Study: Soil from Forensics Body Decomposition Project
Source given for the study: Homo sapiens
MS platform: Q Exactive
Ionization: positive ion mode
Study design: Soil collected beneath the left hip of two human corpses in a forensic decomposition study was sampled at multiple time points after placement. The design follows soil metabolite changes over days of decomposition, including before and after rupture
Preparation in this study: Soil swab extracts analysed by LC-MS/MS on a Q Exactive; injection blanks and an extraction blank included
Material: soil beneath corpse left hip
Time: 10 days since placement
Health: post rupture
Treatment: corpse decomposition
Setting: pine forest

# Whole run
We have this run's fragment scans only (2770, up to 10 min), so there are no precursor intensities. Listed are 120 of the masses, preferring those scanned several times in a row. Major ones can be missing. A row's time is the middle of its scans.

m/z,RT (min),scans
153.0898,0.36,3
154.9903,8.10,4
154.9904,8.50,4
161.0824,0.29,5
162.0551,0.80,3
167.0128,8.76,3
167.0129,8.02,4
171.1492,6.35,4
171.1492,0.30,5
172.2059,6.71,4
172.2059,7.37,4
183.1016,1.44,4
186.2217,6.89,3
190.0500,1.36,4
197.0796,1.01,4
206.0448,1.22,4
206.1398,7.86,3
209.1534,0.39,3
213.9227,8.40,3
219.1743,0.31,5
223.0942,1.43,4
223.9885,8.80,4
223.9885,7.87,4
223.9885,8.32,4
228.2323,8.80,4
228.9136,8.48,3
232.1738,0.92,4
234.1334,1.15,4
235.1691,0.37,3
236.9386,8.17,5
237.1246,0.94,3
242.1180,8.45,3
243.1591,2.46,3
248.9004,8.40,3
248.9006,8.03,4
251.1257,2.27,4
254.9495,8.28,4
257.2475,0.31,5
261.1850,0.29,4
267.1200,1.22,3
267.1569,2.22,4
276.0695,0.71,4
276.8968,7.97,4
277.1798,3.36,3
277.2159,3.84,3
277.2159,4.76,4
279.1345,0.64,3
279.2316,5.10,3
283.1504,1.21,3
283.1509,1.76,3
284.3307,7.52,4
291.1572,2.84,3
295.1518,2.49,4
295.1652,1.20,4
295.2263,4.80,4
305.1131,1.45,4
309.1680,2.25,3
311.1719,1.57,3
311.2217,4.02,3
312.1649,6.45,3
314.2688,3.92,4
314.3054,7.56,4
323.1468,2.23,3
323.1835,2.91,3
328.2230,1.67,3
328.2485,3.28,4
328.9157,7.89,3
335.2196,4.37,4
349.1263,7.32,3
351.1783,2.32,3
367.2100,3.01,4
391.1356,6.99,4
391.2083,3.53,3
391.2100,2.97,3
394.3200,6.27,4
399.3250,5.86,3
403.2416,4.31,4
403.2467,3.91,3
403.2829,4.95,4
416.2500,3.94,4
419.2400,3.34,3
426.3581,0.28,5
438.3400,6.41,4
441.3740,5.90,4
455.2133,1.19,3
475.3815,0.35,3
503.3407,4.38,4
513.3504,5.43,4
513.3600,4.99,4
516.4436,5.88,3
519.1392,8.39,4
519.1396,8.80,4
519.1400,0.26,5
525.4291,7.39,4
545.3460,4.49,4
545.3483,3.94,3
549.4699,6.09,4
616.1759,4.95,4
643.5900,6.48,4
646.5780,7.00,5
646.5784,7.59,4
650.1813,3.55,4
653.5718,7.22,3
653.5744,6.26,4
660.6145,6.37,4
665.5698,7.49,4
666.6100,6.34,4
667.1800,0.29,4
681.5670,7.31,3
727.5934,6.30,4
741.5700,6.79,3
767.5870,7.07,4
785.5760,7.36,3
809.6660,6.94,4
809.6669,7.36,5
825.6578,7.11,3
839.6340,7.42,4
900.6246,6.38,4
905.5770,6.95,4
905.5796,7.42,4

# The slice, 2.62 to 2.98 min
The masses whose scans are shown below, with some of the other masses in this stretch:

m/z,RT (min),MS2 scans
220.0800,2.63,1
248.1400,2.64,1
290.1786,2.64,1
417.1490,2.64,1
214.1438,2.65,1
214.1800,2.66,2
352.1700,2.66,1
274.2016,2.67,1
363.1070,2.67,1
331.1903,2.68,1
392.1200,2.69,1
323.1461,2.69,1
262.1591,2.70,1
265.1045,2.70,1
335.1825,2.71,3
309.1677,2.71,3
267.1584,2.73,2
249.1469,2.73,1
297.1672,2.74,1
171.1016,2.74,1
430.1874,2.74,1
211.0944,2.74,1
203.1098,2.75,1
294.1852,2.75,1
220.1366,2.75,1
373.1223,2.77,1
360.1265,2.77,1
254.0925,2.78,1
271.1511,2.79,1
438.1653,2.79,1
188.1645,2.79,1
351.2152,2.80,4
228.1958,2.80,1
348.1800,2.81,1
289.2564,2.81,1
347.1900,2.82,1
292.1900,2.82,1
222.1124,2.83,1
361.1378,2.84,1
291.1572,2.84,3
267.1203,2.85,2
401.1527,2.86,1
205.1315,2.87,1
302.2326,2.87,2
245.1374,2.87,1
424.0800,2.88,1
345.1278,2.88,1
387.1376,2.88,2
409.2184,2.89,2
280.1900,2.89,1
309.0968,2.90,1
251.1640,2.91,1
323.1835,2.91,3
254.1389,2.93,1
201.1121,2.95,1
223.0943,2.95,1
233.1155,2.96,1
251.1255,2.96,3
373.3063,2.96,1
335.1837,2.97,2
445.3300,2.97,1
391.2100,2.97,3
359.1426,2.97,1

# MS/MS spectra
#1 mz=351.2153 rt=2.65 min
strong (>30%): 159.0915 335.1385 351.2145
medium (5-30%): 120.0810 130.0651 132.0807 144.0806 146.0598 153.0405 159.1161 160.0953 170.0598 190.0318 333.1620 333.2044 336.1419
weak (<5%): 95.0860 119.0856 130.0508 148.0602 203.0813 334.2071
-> Mass differences fit H2O to 333.2044. Low-mass fragments fit 159.0915 C10H11N2+, 144.0806 C10H10N+, 132.0807 C9H10N+, 130.0651 C9H8N+, 120.0810 C8H10N+, 119.0856 C9H11+.

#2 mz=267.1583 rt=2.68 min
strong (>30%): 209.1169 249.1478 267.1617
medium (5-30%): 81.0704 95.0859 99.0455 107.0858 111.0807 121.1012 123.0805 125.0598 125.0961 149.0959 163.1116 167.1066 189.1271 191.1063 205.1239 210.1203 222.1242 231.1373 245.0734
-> Composition C15H23O4+; not identified further.
Assigned peaks: 81.0704 C6H9+ loss of C9H14O4; 95.0859 C7H11+ loss of C8H12O4; 107.0858 C8H11+ loss of C7H12O4; 111.0807 C7H11O+ loss of C8H12O3; 123.0805 C8H11O+ loss of C7H12O3; 125.0598 C7H9O2+ loss of C8H14O2; 125.0961 C8H13O+ loss of C7H10O3; 149.0959 C10H13O+ loss of C5H10O3; 163.1116 C11H15O+ loss of C4H8O3; 167.1066 C10H15O2+ loss of C5H8O2; 189.1271 C13H17O+ loss of C2H6O3; 191.1063 C12H15O2+ loss of C3H8O2; 205.1239 C13H17O2+ loss of C2H6O2; 209.1169 C12H17O3+ loss of C3H6O; 222.1242 C13H18O3+•; 231.1373 C15H19O2+ loss of 2 H2O; 249.1478 C15H21O3+ loss of H2O; 267.1617 C15H23O4+ (precursor)

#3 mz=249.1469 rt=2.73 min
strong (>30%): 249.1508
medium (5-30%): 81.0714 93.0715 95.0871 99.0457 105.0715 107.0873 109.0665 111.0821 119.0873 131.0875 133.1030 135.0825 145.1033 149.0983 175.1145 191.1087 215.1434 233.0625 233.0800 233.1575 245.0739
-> Ion formula probably C15H21O3+. This scan alone may not settle the call.

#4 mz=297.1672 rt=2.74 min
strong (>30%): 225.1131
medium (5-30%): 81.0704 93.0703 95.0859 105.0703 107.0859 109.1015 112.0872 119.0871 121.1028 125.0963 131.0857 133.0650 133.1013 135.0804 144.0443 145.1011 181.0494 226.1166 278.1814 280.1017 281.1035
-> Ion formula probably C16H25O5+. This spectrum alone may not be enough to confirm it.
Assigned peaks: 81.0704 C6H9+; 93.0703 C7H9+; 95.0859 C7H11+; 105.0703 C8H9+ loss of C8H16O5; 107.0859 C8H11+ loss of C8H14O5; 109.1015 C8H13+ loss of C8H12O5; 125.0963 C8H13O+ loss of C8H12O4; 131.0857 C10H11+ loss of C6H14O5; 133.0650 C9H9O+ loss of C7H16O4; 135.0804 C9H11O+ loss of C7H14O4; 181.0494 C9H9O4+ loss of C7H16O; 225.1131 C12H17O4+ loss of C4H8O
Structure candidates for C16H24O5 [M+H]+, most likely first: CC(CO)OCC(C)OCC(C)OC(=O)c1ccccc1: 10%; 2-[2-(2-hydroxypropoxy)propoxy]propyl benzoate, CC(O)COC(C)COC(C)COC(=O)c1ccccc1: 3%; other: 87%

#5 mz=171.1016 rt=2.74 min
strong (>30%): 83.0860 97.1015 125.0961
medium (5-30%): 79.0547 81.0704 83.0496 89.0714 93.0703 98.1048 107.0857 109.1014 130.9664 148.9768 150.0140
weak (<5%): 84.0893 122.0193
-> Composition C9H15O3+; not identified further.
Assigned peaks: 79.0547 C6H7+ loss of C3H8O3; 81.0704 C6H9+ loss of C3H6O3; 83.0496 C5H7O+ loss of C4H8O2; 83.0860 C6H11+ loss of C3H4O3; 93.0703 C7H9+ loss of C2H6O3; 97.1015 C7H13+ loss of C2H2O3; 107.0857 C8H11+ loss of CH2O2 + H2O; 109.1014 C8H13+ loss of CH2O3; 125.0961 C8H13O+ loss of CH2O2

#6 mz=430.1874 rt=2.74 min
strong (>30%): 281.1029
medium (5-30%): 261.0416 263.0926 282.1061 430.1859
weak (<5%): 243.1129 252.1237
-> No annotation.

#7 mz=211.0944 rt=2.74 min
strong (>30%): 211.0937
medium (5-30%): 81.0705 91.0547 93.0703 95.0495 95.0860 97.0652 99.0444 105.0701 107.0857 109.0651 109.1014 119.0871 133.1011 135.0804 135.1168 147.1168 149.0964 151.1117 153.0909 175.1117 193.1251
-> Ion C9H16NaO4+, likely [M+Na]+ of C9H16O4; structure open. This scan alone may not settle the call.
Assigned peaks: 81.0705 C6H9+ loss of C3H7NaO4; 91.0547 C7H7+; 93.0703 C7H9+; 95.0495 C6H7O+; 95.0860 C7H11+ loss of C2H5NaO4; 97.0652 C6H9O+ loss of C3H7NaO3; 99.0444 C5H7O2+ loss of C4H9NaO2; 105.0701 C8H9+; 107.0857 C8H11+; 109.0651 C7H9O+; 109.1014 C8H13+ loss of CH3NaO4; 135.0804 C9H11O+; 153.0909 C9H13O2+; 211.0937 C9H16NaO4+ (precursor)

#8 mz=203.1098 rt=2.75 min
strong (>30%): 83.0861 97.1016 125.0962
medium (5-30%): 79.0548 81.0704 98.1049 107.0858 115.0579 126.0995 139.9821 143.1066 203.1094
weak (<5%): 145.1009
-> Ion formula probably C10H19O2S+.
Assigned peaks: 79.0548 C6H7+; 81.0704 C6H9+ loss of C4H10O2S; 83.0861 C6H11+ loss of C4H8O2S; 97.1016 C7H13+ loss of C3H6O2S; 107.0858 C8H11+; 115.0579 C6H11S+ loss of C4H8O2; 125.0962 C8H13O+ loss of C2H6OS; 143.1066 C8H15O2+ loss of C2H4S; 203.1094 C10H19O2S+ (precursor)

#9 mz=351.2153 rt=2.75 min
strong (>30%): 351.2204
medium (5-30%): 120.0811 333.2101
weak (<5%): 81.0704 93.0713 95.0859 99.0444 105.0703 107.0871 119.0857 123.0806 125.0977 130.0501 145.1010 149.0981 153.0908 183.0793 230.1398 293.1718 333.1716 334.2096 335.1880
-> Low-mass fragments fit 130.0501 C5H8NO3+, 120.0811 C8H10N+, 119.0857 C9H11+, 105.0703 C8H9+, 95.0859 C7H11+, 81.0704 C6H9+.

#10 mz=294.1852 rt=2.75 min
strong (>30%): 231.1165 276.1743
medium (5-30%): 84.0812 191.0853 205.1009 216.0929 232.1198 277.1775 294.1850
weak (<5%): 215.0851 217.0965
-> Likely E-10-Hydroxyamitriptyline, CN(C)CCC=C1c2ccccc2CC(O)c2ccccc21 (C20H23NO, [M+H]+). Likely class: Dibenzocycloheptenes.
Assigned peaks: 84.0812 C5H10N+; 191.0853 C15H11+ loss of C5H13NO; 205.1009 C16H13+ loss of C4H11NO; 216.0929 C17H12+•; 231.1165 C18H15+; 276.1743 C20H22N+ loss of H2O; 294.1850 C20H24NO+ (precursor)
Structure candidates for C20H23NO [M+H]+, most likely first: E-10-Hydroxyamitriptyline, CN(C)CCC=C1c2ccccc2CC(O)c2ccccc21: 73%; CN(C)CCCC1(O)c2ccccc2C=Cc2ccccc21: 5%; other: 22%

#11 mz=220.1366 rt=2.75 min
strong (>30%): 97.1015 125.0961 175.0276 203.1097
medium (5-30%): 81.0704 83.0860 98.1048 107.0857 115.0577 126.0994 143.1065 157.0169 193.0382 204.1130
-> Composition C10H22NO2S+; not identified further.
Assigned peaks: 81.0704 C6H9+; 83.0860 C6H11+ loss of C4H11NO2S; 97.1015 C7H13+ loss of C3H9NO2S; 107.0857 C8H11+; 115.0577 C6H11S+ loss of C4H11NO2; 125.0961 C8H13O+; 143.1065 C8H15O2+ loss of C2H7NS; 203.1097 C10H19O2S+ loss of NH3

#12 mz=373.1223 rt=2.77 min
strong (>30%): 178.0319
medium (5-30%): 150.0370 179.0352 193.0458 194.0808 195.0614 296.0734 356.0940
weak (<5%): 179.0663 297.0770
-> Tentatively CC(=O)OC1C(=O)N(CCN)c2ccccc2SC1c1ccc(O)cc1 (C19H20N2O4S, [M+H]+). Likely class: Benzothiazepines.
Assigned peaks: 150.0370 C8H8NS+; 178.0319 C9H8NOS+ loss of C10H13NO3; 194.0808 C10H12NO3+ loss of C9H9NOS; 296.0734 C17H14NO2S+ loss of C2H7NO2; 356.0940 C19H18NO4S+ loss of NH3
Structure candidates for C19H20N2O4S [M+H]+, most likely first: CC(=O)OC1C(=O)N(CCN)c2ccccc2SC1c1ccc(O)cc1: 65%; other: 35%

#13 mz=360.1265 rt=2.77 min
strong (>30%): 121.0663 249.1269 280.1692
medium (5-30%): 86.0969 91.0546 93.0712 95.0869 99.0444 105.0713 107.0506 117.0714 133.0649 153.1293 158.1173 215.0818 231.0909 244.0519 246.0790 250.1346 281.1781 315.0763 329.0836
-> Mass differences fit SO3 to 280.1692. Low-mass fragments fit 91.0546 C7H7+, 86.0969 C5H12N+.

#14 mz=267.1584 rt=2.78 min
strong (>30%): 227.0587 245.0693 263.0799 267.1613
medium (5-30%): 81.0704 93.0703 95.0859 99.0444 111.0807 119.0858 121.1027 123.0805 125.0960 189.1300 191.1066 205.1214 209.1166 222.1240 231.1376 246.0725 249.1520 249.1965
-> Composition C15H23O4+; not identified further.

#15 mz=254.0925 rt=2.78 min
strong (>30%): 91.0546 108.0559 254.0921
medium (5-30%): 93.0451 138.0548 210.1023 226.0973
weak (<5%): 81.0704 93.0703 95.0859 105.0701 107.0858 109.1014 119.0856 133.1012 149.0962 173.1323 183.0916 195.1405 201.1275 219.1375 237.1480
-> Ion formula probably C14H12N3O2+.
Assigned peaks: 91.0546 C7H7+ loss of C7H5N3O2; 93.0451 C5H5N2+ loss of C9H7NO2; 105.0701 C8H9+ loss of C6H3N3O2; 108.0559 C5H6N3+ loss of C9H6O2; 138.0548 C7H8NO2+ loss of C7H4N2; 183.0916 C12H11N2+ loss of C2HNO2; 210.1023 C13H12N3+ loss of CO2; 226.0973 C13H12N3O+ loss of CO; 254.0921 C14H12N3O2+ (precursor)

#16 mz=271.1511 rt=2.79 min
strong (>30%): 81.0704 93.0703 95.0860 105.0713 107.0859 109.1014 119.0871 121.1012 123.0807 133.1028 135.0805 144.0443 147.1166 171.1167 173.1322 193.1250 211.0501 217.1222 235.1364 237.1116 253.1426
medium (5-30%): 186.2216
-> Mass differences fit H2O to 253.1426. Low-mass fragments fit 171.1167 C13H15+, 109.1014 C8H13+, 107.0859 C8H11+, 95.0860 C7H11+, 93.0703 C7H9+, 81.0704 C6H9+. Tentative formulas, best first: C8H24N4O4P+ 0.17.

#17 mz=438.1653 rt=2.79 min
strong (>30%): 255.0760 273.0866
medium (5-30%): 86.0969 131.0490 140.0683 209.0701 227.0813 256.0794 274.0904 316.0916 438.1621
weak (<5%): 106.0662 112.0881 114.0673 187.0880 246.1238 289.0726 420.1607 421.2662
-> Ion formula probably C23H24N3O6+.
Assigned peaks: 86.0969 C5H12N+; 106.0662 C7H8N+; 114.0673 C4H8N3O+; 131.0490 C9H7O+; 187.0880 C11H11N2O+; 209.0701 C13H9N2O+; 227.0813 C13H11N2O2+; 246.1238 C13H16N3O2+ loss of C10H8O4; 255.0760 C14H11N2O3+ loss of C9H13NO3; 273.0866 C14H13N2O4+ loss of C9H11NO2; 289.0726 C15H13O6+ loss of C8H11N3; 316.0916 C15H14N3O5+ loss of C8H10O; 438.1621 C23H24N3O6+ (precursor)

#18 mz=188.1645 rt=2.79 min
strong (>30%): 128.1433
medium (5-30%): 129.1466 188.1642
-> [M+H]+ of C10H21NO2; a weak lead is 3S-aminodecanoic acid, CCCCCCCC(N)CC(=O)O or something close to it. Likely class: Carboxylic acids and derivatives.
Assigned peaks: 128.1433 C8H18N+ loss of C2H4O2; 188.1642 C10H22NO2+ (precursor)
Structure candidates for C10H21NO2 [M+H]+, most likely first: 3S-aminodecanoic acid, CCCCCCCC(N)CC(=O)O: 34%; other: 66%

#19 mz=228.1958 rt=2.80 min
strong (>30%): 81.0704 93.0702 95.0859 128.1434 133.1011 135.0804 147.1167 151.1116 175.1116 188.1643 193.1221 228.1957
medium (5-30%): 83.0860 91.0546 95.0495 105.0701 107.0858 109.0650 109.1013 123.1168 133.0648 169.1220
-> Ion formula probably C13H26NO2+.
Assigned peaks: 81.0704 C6H9+ loss of C7H17NO2; 83.0860 C6H11+ loss of C7H15NO2; 91.0546 C7H7+; 93.0702 C7H9+; 95.0495 C6H7O+; 95.0859 C7H11+ loss of C6H15NO2; 105.0701 C8H9+; 107.0858 C8H11+; 109.0650 C7H9O+; 109.1013 C8H13+ loss of C5H13NO2; 123.1168 C9H15+ loss of C4H11NO2; 128.1434 C8H18N+ loss of C5H8O2; 151.1116 C10H15O+; 169.1220 C10H17O2+ loss of C3H9N; 188.1643 C10H22NO2+ loss of C3H4; 228.1957 C13H26NO2+ (precursor)

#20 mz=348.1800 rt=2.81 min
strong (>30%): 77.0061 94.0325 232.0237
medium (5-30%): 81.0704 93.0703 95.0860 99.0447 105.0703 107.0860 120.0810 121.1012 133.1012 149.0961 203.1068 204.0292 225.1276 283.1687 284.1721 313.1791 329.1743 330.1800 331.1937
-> Ion formula probably C19H26NO5+. Much of the strong signal is not assigned to this ion.

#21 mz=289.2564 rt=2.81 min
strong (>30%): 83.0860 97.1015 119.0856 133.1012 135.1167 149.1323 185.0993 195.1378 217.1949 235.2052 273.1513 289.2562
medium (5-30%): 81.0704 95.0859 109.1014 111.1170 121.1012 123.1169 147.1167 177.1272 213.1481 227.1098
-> Low-mass fragments fit 83.0860 C6H11+, 81.0704 C6H9+.

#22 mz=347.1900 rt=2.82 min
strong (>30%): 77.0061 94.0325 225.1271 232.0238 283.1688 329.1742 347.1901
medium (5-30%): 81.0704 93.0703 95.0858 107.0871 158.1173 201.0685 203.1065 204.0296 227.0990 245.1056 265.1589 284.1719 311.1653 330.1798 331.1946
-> Low-mass fragments fit 95.0858 C7H11+, 93.0703 C7H9+, 81.0704 C6H9+.

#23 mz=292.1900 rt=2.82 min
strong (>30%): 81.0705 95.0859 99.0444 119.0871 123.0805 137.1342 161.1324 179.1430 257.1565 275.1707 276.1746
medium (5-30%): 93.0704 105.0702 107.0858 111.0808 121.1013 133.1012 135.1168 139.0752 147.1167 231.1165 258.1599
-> Ion formula probably C17H26NO3+. This scan alone may not settle the call.
Assigned peaks: 81.0705 C6H9+; 93.0704 C7H9+ loss of C10H17NO3; 95.0859 C7H11+ loss of C10H15NO3; 99.0444 C5H7O2+ loss of C12H19NO; 105.0702 C8H9+ loss of C9H17NO3; 107.0858 C8H11+ loss of C9H15NO3; 111.0808 C7H11O+ loss of C10H15NO2; 123.0805 C8H11O+ loss of C9H15NO2; 139.0752 C8H11O2+ loss of C9H15NO; 161.1324 C12H17+ loss of C5H9NO3; 179.1430 C12H19O+ loss of C5H7NO2

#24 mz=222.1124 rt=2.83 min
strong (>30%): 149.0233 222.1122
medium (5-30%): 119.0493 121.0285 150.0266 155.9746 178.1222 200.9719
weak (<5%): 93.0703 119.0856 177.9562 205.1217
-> Composition C12H16NO3+; not identified further. Likely class: Benzene and substituted derivatives.
Assigned peaks: 93.0703 C7H9+ loss of C5H7NO3; 119.0493 C8H7O+ loss of C4H9NO2; 119.0856 C9H11+ loss of C3H5NO3; 121.0285 C7H5O2+ loss of C5H11NO; 149.0233 C8H5O3+ loss of C4H11N; 178.1222 C11H16NO+ loss of CO2; 222.1122 C12H16NO3+ (precursor)

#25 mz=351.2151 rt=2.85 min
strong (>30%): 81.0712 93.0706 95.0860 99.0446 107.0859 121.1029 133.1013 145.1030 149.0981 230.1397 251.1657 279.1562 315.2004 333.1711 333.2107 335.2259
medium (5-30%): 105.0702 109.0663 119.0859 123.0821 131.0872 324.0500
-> Low-mass fragments fit 119.0859 C9H11+, 107.0859 C8H11+, 105.0702 C8H9+, 99.0446 C5H7O2+, 95.0860 C7H11+, 93.0706 C7H9+.

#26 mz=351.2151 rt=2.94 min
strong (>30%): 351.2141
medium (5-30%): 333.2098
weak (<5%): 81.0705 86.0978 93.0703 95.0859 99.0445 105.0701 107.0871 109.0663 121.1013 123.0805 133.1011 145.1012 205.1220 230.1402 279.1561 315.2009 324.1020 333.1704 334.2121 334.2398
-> Low-mass fragments fit 105.0701 C8H9+, 95.0859 C7H11+, 93.0703 C7H9+, 81.0705 C6H9+.

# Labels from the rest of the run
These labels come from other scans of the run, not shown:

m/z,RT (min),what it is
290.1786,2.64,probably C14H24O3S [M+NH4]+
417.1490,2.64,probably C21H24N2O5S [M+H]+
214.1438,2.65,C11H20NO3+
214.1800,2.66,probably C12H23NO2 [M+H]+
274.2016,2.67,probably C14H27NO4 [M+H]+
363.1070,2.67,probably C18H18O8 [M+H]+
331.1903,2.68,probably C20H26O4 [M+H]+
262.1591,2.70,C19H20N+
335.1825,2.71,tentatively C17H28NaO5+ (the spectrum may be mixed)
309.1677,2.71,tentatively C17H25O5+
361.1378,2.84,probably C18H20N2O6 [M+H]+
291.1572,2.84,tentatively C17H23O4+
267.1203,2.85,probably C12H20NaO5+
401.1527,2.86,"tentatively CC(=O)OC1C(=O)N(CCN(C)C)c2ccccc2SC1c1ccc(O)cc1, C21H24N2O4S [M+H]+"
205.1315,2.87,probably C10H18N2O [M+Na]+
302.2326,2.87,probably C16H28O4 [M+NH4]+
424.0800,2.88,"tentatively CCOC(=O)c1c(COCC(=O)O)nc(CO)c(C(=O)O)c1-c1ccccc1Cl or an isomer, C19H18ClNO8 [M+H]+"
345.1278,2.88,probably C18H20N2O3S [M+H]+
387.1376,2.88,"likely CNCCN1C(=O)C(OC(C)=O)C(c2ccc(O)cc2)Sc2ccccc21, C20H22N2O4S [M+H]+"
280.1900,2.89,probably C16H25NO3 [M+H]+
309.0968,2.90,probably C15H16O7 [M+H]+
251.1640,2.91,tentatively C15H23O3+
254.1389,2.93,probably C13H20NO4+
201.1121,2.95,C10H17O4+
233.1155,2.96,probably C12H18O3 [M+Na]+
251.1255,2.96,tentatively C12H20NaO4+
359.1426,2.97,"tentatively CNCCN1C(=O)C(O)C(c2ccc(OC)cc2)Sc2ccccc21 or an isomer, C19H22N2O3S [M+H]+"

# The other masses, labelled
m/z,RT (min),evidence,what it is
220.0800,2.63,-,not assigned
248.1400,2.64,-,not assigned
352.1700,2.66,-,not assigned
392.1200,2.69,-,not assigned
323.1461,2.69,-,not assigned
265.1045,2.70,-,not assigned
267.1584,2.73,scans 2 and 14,C15H23O4+
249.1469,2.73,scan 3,tentatively C15H21O3+
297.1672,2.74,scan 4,tentatively C16H25O5+
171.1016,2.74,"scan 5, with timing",probably [M+H-H2O]+ of the molecule that gives 211.0944 (C9H16O4)
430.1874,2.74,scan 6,not assigned
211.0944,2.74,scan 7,probably C9H16O4 [M+Na]+
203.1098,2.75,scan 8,tentatively C10H19O2S+
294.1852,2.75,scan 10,"likely E-10-Hydroxyamitriptyline, C20H23NO [M+H]+"
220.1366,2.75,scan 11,C10H22NO2S+
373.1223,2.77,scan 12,"tentatively CC(=O)OC1C(=O)N(CCN)c2ccccc2SC1c1ccc(O)cc1, C19H20N2O4S [M+H]+"
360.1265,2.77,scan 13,not assigned
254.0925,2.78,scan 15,tentatively C14H12N3O2+
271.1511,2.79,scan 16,not assigned
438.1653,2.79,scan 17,tentatively C23H24N3O6+
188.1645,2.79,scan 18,"tentatively 3S-aminodecanoic acid or an isomer, C10H21NO2 [M+H]+"
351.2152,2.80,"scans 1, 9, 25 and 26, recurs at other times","not assigned (perhaps background, or a peak's tail)"
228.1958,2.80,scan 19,tentatively C13H26NO2+
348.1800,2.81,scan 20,tentatively C19H26NO5+ (the spectrum may be mixed)
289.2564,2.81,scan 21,not assigned
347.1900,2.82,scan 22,not assigned
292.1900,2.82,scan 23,tentatively C17H26NO3+
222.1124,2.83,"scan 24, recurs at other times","C12H16NO3+ (perhaps background, or a peak's tail)"
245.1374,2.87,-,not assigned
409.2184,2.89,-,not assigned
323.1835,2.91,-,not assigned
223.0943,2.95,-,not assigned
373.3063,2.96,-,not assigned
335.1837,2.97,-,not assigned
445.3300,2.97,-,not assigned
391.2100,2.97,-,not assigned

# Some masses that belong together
- At 2.74 min, 2 masses probably come from one molecule, C9H16O4: 211.0944 [M+Na]+ and 171.1016 [M+H-H2O]+.